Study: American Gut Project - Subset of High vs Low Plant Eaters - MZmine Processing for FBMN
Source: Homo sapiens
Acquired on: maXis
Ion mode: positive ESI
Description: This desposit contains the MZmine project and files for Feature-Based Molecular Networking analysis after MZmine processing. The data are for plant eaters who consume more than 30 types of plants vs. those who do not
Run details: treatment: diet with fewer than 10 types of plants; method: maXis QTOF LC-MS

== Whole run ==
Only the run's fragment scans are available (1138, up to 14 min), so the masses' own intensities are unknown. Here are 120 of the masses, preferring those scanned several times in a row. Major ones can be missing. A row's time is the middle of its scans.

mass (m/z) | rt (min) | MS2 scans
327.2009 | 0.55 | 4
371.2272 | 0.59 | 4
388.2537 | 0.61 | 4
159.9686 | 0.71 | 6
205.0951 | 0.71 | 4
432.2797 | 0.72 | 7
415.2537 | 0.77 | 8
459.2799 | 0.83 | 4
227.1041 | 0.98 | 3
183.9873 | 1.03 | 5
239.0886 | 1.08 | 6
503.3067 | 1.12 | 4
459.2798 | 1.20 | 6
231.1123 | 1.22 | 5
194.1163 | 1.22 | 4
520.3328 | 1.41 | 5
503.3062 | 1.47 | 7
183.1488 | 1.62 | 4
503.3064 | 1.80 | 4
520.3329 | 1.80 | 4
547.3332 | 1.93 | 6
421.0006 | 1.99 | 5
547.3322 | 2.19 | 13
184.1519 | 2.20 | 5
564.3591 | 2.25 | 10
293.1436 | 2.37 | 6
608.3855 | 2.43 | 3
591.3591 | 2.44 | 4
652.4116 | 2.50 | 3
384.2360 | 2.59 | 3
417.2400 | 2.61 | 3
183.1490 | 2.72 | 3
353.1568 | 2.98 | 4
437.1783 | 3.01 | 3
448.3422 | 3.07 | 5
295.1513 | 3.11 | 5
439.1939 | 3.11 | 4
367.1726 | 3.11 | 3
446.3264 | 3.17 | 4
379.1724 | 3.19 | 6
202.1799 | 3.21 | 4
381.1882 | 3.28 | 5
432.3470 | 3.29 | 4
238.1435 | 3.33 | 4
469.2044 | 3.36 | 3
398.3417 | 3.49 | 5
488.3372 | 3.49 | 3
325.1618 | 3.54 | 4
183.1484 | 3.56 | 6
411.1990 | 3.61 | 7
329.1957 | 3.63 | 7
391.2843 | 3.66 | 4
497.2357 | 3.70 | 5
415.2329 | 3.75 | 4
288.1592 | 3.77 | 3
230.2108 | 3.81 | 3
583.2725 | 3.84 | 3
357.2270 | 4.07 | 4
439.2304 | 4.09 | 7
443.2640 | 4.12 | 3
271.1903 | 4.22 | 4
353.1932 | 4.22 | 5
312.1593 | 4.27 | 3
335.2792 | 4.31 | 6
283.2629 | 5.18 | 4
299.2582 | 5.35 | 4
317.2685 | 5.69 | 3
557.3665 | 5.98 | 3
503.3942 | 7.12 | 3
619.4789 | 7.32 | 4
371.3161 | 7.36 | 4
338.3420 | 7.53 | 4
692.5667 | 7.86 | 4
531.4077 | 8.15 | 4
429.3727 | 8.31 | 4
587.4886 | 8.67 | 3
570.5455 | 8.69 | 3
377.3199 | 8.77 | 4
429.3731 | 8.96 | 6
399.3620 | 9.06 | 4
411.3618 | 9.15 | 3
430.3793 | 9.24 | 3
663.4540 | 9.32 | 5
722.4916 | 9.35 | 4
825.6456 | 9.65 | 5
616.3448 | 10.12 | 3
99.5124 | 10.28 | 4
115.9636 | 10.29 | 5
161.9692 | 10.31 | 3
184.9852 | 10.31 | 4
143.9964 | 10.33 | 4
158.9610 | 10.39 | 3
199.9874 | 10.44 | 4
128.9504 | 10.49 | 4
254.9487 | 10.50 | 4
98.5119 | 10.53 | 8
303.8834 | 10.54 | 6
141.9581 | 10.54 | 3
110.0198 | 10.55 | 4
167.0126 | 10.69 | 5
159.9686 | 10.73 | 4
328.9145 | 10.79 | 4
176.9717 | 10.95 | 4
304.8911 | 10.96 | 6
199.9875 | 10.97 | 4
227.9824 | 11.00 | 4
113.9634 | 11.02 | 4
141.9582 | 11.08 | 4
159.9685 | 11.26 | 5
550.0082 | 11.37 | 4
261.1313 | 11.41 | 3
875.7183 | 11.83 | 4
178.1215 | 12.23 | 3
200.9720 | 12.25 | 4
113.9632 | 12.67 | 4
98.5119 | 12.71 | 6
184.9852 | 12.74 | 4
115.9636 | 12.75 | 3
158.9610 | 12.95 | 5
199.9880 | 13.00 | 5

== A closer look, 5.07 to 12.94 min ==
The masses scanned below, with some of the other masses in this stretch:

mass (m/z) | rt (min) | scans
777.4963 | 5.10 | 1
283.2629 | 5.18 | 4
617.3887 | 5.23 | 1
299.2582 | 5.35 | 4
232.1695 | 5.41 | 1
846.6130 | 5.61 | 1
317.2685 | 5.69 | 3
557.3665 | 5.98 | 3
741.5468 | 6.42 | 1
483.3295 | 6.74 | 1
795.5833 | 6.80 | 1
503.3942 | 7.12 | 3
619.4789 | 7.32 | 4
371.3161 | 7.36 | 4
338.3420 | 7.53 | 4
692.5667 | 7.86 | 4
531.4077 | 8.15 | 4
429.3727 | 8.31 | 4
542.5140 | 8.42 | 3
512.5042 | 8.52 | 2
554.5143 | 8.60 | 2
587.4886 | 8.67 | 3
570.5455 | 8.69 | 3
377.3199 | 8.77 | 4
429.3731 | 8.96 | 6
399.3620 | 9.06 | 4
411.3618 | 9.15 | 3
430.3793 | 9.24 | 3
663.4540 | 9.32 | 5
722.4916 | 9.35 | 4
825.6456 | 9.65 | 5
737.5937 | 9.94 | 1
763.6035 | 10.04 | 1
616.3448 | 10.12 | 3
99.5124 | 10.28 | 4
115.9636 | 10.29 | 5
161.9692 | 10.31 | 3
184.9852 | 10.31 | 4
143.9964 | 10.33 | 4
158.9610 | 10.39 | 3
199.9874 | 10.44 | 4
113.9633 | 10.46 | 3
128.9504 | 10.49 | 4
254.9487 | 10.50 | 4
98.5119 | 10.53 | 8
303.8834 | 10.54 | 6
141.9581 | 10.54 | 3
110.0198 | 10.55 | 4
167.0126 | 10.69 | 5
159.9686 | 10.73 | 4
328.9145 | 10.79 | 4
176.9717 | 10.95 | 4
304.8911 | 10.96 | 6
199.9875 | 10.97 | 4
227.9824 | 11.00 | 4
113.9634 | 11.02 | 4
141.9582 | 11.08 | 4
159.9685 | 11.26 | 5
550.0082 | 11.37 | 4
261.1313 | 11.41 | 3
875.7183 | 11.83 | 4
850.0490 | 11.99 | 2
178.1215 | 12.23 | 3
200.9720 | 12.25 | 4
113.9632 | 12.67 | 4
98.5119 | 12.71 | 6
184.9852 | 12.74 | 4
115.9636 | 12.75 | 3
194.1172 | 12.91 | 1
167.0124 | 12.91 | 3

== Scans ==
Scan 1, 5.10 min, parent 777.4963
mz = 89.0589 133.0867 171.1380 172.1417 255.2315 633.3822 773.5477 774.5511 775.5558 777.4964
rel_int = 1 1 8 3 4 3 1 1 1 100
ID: Tentative composition C38H74NaO14+.
Annotated peaks: 89.0589 C4H9O2+; 171.1380 C10H19O2+; 255.2315 C16H31O2+; 633.3822 C30H58NaO12+; 777.4964 C38H74NaO14+ (precursor)

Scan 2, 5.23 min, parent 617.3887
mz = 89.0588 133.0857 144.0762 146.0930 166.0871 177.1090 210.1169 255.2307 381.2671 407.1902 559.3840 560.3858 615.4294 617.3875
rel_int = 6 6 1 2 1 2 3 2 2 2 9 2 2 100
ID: Small ions: 144.0762 C5H10N3O2+, 133.0857 C6H13O3+, 89.0588 C4H9O2+. Formula: undetermined. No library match.

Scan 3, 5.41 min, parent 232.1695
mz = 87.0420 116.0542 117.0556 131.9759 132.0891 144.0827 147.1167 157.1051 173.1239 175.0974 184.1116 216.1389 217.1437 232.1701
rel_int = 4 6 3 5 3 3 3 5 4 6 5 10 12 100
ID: Tentative composition C15H22NO+.

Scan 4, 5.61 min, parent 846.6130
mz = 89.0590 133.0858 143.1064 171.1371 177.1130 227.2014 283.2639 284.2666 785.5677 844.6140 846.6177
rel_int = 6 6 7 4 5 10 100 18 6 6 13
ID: [M+NH4]+ of C42H84O15; probably CCCCCCCCCCCCCCCC(=O)OCCOCCOCCOCCOCCOCCOCCOCCOCCOCCOCCOCCOCCO or a near isomer.
Annotated peaks: 89.0590 C4H9O2+; 133.0858 C6H13O3+; 143.1064 C8H15O2+; 171.1371 C10H19O2+; 283.2639 C18H35O2+

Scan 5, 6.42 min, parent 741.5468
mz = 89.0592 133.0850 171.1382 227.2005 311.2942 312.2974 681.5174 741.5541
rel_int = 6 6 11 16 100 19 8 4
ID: Small ions: 171.1382 C10H19O2+, 89.0592 C4H9O2+. Formula: undetermined. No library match.

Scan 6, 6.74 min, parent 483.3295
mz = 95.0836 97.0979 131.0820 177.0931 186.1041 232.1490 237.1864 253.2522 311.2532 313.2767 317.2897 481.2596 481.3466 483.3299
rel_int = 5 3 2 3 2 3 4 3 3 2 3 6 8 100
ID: Formula: undetermined. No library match.

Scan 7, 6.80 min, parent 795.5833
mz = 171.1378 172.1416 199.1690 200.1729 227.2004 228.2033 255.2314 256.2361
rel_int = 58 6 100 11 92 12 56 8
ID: [M+H]+ of C42H82O13; a weak lead is CCCCCCCCCCCC(=O)OCCOCCOCCOCCOCCOCCOCCOCCOCCOCCOC(=O)CCCCCCCCC or something close to it.
Annotated peaks: 171.1378 C10H19O2+; 199.1690 C12H23O2+; 227.2004 C14H27O2+; 255.2314 C16H31O2+

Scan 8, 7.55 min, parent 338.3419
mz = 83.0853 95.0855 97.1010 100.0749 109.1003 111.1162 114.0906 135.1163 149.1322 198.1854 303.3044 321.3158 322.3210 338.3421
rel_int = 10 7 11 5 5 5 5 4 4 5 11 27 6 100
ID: FA 22:1 amide, C22H43NO, [M+H]+ (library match). Compound class: fatty acid amide.
Annotated peaks: 83.0853 C6H11+; 95.0855 C7H11+; 97.1010 C7H13+; 100.0749 C5H10NO+; 109.1003 C8H13+; 111.1162 C8H15+; 114.0906 C6H12NO+; 135.1163 C10H15+; 149.1322 C11H17+; 198.1854 C12H24NO+; 303.3044 C22H39+ loss of H2O + NH3; 321.3158 C22H41O+ loss of NH3; 338.3421 C22H44NO+ (precursor)

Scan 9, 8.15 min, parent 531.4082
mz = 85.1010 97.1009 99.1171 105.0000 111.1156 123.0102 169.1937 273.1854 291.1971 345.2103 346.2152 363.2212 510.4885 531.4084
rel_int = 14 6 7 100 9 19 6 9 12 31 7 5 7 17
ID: C30H58O5S, [M+H]+, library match (level 2). SMILES O=C(CCSCCC(=O)OCCCCCCC(O)CCCCC)OCCCCCCCCCCCC Chain, branch and double-bond positions are not determined. (Carboxylic acids and derivatives).
Annotated peaks: 85.1010 C6H13+; 97.1009 C7H13+; 99.1171 C7H15+; 105.0000 C3H5O2S+; 111.1156 C8H15+; 123.0102 C3H7O3S+; 169.1937 C12H25+; 273.1854 C18H25O2+; 291.1971 C15H31O3S+; 345.2103 C18H33O4S+; 363.2212 C18H35O5S+; 531.4084 C30H59O5S+ (precursor)

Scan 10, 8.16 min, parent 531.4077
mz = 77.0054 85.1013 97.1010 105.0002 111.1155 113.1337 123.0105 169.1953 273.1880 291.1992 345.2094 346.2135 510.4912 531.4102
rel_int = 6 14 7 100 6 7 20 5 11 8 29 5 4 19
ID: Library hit: CCCCCCCCCCCCOC(=O)CCSCCC(=O)OCCCCCCC(O)CCCCC; C30H58O5S; [M+H]+. The spectrum does not place double bonds or branches. Class: Organic acids and derivatives / Carboxylic acids and derivatives.
Annotated peaks: 77.0054 C2H5OS+; 85.1013 C6H13+; 97.1010 C7H13+; 105.0002 C3H5O2S+; 123.0105 C3H7O3S+; 169.1953 C12H25+; 273.1880 C15H29O2S+; 291.1992 C15H31O3S+; 345.2094 C18H33O4S+; 531.4102 C30H59O5S+ (precursor)

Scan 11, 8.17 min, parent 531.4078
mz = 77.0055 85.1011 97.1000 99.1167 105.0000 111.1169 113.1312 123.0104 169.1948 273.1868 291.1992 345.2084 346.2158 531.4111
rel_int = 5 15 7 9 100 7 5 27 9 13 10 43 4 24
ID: C30H58O5S, [M+H]+, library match (level 2). SMILES CCCCCCCCCCCCOC(=O)CCSCCC(=O)OCCCCCCC(O)CCCCC Branching and double-bond position are not determined by this spectrum. Class: Organic acids and derivatives / Carboxylic acids and derivatives.
Annotated peaks: 77.0055 C2H5OS+; 85.1011 C6H13+; 97.1000 C7H13+; 99.1167 C7H15+; 105.0000 C3H5O2S+; 111.1169 C8H15+; 123.0104 C3H7O3S+; 169.1948 C12H25+; 273.1868 C15H29O2S+; 291.1992 C15H31O3S+; 345.2084 C18H33O4S+; 531.4111 C30H59O5S+ (precursor)

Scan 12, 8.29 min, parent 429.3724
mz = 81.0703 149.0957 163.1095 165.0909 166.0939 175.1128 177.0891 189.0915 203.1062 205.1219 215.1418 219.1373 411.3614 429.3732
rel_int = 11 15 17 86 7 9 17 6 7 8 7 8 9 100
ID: Composition C29H49O2+; not identified further. Likely class: Prenol lipids.
Annotated peaks: 81.0703 C6H9+; 149.0957 C10H13O+; 165.0909 C10H13O2+; 189.0915 C12H13O2+; 203.1062 C13H15O2+; 205.1219 C13H17O2+; 215.1418 C15H19O+; 219.1373 C14H19O2+; 411.3614 C29H47O+ loss of H2O; 429.3732 C29H49O2+ (precursor)
Chance of each structure for C29H48O2 [M+H]+: Cc1c(C)c2c(c(C)c1O)CCC(C)(C=CCC(C)CCCC(C)CCCC(C)C)O2: 0.26; not listed: 0.74

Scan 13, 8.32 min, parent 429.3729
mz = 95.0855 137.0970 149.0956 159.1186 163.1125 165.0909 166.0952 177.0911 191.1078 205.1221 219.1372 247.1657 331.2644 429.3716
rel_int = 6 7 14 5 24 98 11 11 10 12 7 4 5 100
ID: Composition C29H49O2+; not identified further. Likely class: Prenol lipids.
Annotated peaks: 95.0855 C7H11+; 149.0956 C10H13O+; 165.0909 C10H13O2+; 177.0911 C11H13O2+; 205.1221 C13H17O2+; 219.1372 C14H19O2+; 331.2644 C22H35O2+ loss of C7H14; 429.3716 C29H49O2+ (precursor)
Chance of each structure: Cc1c(C)c2c(c(C)c1O)C=CC(C)(CCCC(C)CCCC(C)CCCC(C)C)O2 as [M+H]+: 0.12; Tocopherylquinone, CC1=C(C)C(=O)C(CCC(C)(O)CCCC(C)CCCC(C)CCCC(C)C)=C(C)C1=O as [M+H-H2O]+: 0.09; Cc1c(C)c2c(c(C)c1O)CCC(C)(CCCC(C)CCCC(C)CCCC(C)(C)O)O2 as [M+H-H2O]+: 0.04; 13-hydroxy-alpha-tocopherol, Cc1c(C)c2c(c(C)c1O)CCC(C)(CCCC(C)CCCC(C)CCCC(C)CO)O2 as [M+H-H2O]+: 0.03; not listed: 0.72

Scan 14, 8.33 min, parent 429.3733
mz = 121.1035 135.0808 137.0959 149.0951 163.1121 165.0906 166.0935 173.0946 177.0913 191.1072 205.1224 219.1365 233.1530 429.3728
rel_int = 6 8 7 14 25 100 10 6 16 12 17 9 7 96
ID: Composition C29H49O2+; not identified further. Likely class: Prenol lipids.
Annotated peaks: 135.0808 C9H11O+; 137.0959 C9H13O+; 149.0951 C10H13O+; 163.1121 C11H15O+; 165.0906 C10H13O2+; 177.0913 C11H13O2+; 191.1072 C12H15O2+; 205.1224 C13H17O2+; 219.1365 C14H19O2+; 233.1530 C15H21O2+; 429.3728 C29H49O2+ (precursor)

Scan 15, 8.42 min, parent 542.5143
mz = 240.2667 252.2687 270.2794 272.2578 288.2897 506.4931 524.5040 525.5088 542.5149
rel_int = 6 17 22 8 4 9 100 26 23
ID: Ion C33H68NO4+, likely [M+H]+ of C33H67NO4; structure open. Likely class: Sphingolipids.
Annotated peaks: 240.2667 C16H34N+; 252.2687 C17H34N+; 270.2794 C17H36NO+; 272.2578 C16H34NO2+; 288.2897 C17H38NO2+; 506.4931 C33H64NO2+ loss of 2 H2O; 524.5040 C33H66NO3+ loss of H2O; 542.5149 C33H68NO4+ (precursor)

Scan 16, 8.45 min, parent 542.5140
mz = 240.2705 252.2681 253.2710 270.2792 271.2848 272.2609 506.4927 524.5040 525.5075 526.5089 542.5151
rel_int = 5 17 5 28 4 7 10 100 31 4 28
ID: Ion C33H68NO4+, likely [M+H]+ of C33H67NO4; structure open. Likely class: Sphingolipids.
Annotated peaks: 252.2681 C17H34N+; 270.2792 C17H36NO+; 506.4927 C33H64NO2+ loss of 2 H2O; 524.5040 C33H66NO3+ loss of H2O; 542.5151 C33H68NO4+ (precursor)

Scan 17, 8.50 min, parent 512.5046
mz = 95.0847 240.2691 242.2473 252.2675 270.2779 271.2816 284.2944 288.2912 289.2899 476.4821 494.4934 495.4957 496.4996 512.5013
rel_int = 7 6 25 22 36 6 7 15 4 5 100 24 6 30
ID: Ion C32H66NO3+, likely [M+H]+ of C32H65NO3; structure open. Likely class: Sphingolipids.
Annotated peaks: 95.0847 C7H11+; 240.2691 C16H34N+; 242.2473 C15H32NO+; 252.2675 C17H34N+; 270.2779 C17H36NO+; 284.2944 C18H38NO+; 476.4821 C32H62NO+ loss of 2 H2O; 494.4934 C32H64NO2+ loss of H2O; 512.5013 C32H66NO3+ (precursor)

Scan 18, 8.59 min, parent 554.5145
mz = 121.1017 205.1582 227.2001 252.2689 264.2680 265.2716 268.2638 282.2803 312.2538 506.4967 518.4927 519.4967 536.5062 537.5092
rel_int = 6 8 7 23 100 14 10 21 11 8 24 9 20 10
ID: Ion C34H68NO4+, likely [M+H]+ of C34H67NO4; structure open. Likely class: Organooxygen compounds.
Annotated peaks: 121.1017 C9H13+; 205.1582 C14H21O+; 227.2001 C14H27O2+; 252.2689 C17H34N+; 264.2680 C18H34N+; 268.2638 C17H34NO+; 312.2538 C18H34NO3+; 518.4927 C34H64NO2+ loss of 2 H2O

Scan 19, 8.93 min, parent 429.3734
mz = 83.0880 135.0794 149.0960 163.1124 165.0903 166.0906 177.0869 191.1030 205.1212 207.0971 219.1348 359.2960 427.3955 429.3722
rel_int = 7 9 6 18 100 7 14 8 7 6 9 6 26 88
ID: Composition C29H49O2+; not identified further.
Annotated peaks: 135.0794 C9H11O+; 149.0960 C10H13O+; 165.0903 C10H13O2+; 205.1212 C13H17O2+; 429.3722 C29H49O2+ (precursor)

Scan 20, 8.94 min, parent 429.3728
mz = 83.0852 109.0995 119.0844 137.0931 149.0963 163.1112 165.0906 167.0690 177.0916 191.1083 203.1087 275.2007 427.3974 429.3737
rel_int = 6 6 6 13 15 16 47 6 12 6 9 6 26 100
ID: Composition C29H49O2+; not identified further.
Annotated peaks: 83.0852 C6H11+; 119.0844 C9H11+; 149.0963 C10H13O+; 163.1112 C11H15O+; 165.0906 C10H13O2+; 177.0916 C11H13O2+; 275.2007 C18H27O2+; 429.3737 C29H49O2+ (precursor)

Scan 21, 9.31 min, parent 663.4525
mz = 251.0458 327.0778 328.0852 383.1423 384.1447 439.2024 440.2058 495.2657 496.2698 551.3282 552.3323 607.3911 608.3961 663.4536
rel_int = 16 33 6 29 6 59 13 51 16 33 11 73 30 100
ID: Tris(2,4-di-tert-butylphenyl)phosphate, C42H63O4P, [M+H]+, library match (level 2). SMILES CC(C)(C)c1ccc(OP(=O)(Oc2ccc(C(C)(C)C)cc2C(C)(C)C)Oc2ccc(C(C)(C)C)cc2C(C)(C)C)c(C(C)(C)C)c1. Compound class: Organic acids and derivatives / Organic phosphoric acids and derivatives.
Annotated peaks: 439.2024 C26H32O4P+; 495.2657 C30H40O4P+; 551.3282 C34H48O4P+; 607.3911 C38H56O4P+ loss of C4H8; 663.4536 C42H64O4P+ (precursor)

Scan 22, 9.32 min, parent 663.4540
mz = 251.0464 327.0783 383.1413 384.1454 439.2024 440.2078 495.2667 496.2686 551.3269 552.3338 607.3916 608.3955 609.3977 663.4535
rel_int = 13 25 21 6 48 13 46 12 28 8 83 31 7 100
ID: Neutral formula C42H63O4P ([M+H]+); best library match Tris(2,4-di-tert-butylphenyl)phosphate, SMILES c1cc(C(C)(C)C)cc(C(C)(C)C)c1OP(=O)(Oc1ccc(C(C)(C)C)cc1C(C)(C)C)Oc1ccc(C(C)(C)C)cc1C(C)(C)C. Belongs to Organic phosphoric acids and derivatives.
Annotated peaks: 383.1413 C22H24O4P+; 439.2024 C26H32O4P+; 495.2667 C30H40O4P+; 551.3269 C34H48O4P+; 607.3916 C38H56O4P+ loss of C4H8; 663.4535 C42H64O4P+ (precursor)

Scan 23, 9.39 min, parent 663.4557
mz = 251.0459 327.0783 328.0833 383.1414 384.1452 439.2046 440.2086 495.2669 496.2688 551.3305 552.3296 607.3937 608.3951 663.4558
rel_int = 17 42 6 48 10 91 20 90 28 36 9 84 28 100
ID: C42H63O4P, seen as [M+H]+. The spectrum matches Tris(2,4-di-tert-butylphenyl)phosphate, CC(C)(C)c1ccc(OP(=O)(Oc2ccc(C(C)(C)C)cc2C(C)(C)C)Oc2ccc(C(C)(C)C)cc2C(C)(C)C)c(C(C)(C)C)c1 (MSI level 2). Belongs to Organic acids and derivatives / Organic phosphoric acids and derivatives.
Annotated peaks: 383.1414 C22H24O4P+; 439.2046 C26H32O4P+; 495.2669 C30H40O4P+; 551.3305 C34H48O4P+; 663.4558 C42H64O4P+ (precursor)

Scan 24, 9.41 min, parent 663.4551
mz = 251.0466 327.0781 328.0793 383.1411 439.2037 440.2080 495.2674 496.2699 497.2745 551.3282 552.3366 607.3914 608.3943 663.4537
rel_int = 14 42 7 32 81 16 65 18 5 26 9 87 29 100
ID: Level 2: Tris(2,4-di-tert-butylphenyl)phosphate | C42H63O4P | [M+H]+ | c1(C(C)(C)C)cc(C(C)(C)C)ccc1OP(=O)(Oc1ccc(C(C)(C)C)cc1C(C)(C)C)Oc1ccc(C(C)(C)C)cc1C(C)(C)C. (Organic acids and derivatives / Organic phosphoric acids and derivatives).
Annotated peaks: 383.1411 C22H24O4P+; 439.2037 C26H32O4P+; 495.2674 C30H40O4P+; 551.3282 C34H48O4P+; 552.3366 C34H49O4P+•; 607.3914 C38H56O4P+ loss of C4H8; 663.4537 C42H64O4P+ (precursor)

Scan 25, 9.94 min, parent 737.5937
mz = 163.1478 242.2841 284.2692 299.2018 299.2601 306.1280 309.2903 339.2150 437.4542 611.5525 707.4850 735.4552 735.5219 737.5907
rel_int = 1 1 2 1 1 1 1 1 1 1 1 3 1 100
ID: Small ions: 163.1478 C12H19+. Formula: undetermined. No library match.

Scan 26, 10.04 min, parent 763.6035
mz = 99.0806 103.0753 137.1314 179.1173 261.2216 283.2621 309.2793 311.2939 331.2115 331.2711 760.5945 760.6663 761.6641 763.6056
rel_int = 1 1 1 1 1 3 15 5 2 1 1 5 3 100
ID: Small ions: 137.1314 C10H17+, 103.0753 C5H11O2+, 99.0806 C6H11O+. Formula: undetermined. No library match.

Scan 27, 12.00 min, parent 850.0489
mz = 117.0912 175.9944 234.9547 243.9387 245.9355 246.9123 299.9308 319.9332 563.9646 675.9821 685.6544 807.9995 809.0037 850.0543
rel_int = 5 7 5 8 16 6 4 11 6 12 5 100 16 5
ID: Losses from the precursor: C3H6 to 807.9995. Small ions: 117.0912 C6H13O2+. Formula: undetermined. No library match.

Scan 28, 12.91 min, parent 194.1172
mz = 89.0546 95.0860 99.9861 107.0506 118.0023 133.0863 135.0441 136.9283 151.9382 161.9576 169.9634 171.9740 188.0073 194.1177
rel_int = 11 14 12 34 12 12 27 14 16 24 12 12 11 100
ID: Tentative composition C11H16NO2+.

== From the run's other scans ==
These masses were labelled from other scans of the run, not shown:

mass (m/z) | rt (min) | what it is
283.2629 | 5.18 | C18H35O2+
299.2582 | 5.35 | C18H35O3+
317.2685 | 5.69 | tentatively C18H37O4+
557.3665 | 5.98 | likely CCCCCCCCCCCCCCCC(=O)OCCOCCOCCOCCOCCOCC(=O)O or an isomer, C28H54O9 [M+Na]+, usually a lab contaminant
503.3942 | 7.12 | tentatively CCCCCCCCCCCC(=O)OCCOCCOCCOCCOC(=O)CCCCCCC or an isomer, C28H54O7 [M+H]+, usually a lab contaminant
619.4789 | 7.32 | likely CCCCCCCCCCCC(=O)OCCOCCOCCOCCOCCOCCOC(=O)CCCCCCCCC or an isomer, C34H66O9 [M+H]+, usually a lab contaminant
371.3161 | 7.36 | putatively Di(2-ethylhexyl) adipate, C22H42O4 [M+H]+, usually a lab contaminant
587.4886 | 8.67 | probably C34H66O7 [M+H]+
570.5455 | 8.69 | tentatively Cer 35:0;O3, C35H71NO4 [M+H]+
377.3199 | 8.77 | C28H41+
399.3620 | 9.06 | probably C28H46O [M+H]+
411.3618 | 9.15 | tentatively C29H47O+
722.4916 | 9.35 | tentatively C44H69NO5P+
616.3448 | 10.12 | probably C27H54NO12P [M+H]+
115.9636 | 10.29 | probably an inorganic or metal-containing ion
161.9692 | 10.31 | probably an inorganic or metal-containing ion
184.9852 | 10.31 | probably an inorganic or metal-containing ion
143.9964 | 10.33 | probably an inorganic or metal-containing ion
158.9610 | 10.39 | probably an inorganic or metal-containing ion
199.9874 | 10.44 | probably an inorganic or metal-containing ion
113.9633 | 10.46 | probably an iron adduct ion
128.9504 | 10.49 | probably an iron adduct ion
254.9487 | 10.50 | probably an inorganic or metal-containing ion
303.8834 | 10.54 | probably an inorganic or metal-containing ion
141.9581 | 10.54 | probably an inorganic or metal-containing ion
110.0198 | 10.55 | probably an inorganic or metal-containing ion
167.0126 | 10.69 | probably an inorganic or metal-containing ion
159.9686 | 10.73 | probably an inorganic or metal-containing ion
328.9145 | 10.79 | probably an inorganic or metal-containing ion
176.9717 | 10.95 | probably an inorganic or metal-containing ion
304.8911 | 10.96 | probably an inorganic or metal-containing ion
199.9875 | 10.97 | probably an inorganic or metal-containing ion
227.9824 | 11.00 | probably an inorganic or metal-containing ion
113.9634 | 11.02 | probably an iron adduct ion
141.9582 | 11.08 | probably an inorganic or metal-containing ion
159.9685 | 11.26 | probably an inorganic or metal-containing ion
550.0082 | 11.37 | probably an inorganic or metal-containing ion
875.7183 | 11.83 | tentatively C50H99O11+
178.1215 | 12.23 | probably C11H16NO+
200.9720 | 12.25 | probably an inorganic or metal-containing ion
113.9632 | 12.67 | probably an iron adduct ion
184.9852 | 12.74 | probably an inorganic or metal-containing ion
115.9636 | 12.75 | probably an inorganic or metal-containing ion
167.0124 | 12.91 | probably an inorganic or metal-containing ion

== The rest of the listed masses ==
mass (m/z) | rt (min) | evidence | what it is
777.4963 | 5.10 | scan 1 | tentatively C38H74NaO14+
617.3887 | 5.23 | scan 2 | unknown
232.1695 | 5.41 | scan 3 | tentatively C15H22NO+
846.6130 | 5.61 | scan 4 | likely CCCCCCCCCCCCCCCC(=O)OCCOCCOCCOCCOCCOCCOCCOCCOCCOCCOCCOCCOCCO or an isomer, C42H84O15 [M+NH4]+, usually a lab contaminant
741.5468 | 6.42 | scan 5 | unknown
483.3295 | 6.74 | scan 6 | unknown
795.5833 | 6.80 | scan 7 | tentatively CCCCCCCCCCCC(=O)OCCOCCOCCOCCOCCOCCOCCOCCOCCOCCOC(=O)CCCCCCCCC or an isomer, C42H82O13 [M+H]+, usually a lab contaminant
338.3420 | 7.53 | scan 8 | putatively FA 22:1 amide, C22H43NO [M+H]+, usually a lab contaminant
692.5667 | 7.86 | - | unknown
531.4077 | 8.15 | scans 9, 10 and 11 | putatively CCCCCCCCCCCCOC(=O)CCSCCC(=O)OCCCCCCC(O)CCCCC or an isomer, C30H58O5S [M+H]+, usually a lab contaminant
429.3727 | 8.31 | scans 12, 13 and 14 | C29H49O2+
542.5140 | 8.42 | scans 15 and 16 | probably C33H67NO4 [M+H]+
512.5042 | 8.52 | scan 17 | probably C32H65NO3 [M+H]+
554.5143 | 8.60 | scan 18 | probably C34H67NO4 [M+H]+
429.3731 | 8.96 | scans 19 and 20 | C29H49O2+
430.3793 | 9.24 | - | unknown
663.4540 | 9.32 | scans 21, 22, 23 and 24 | putatively Tris(2,4-di-tert-butylphenyl)phosphate, C42H63O4P [M+H]+, usually a lab contaminant
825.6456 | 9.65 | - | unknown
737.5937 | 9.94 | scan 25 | unknown
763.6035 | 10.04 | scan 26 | unknown
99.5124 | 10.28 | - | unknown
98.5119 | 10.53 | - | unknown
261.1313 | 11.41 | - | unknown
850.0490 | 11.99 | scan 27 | unknown
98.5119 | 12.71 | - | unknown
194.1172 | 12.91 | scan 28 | tentatively C11H16NO2+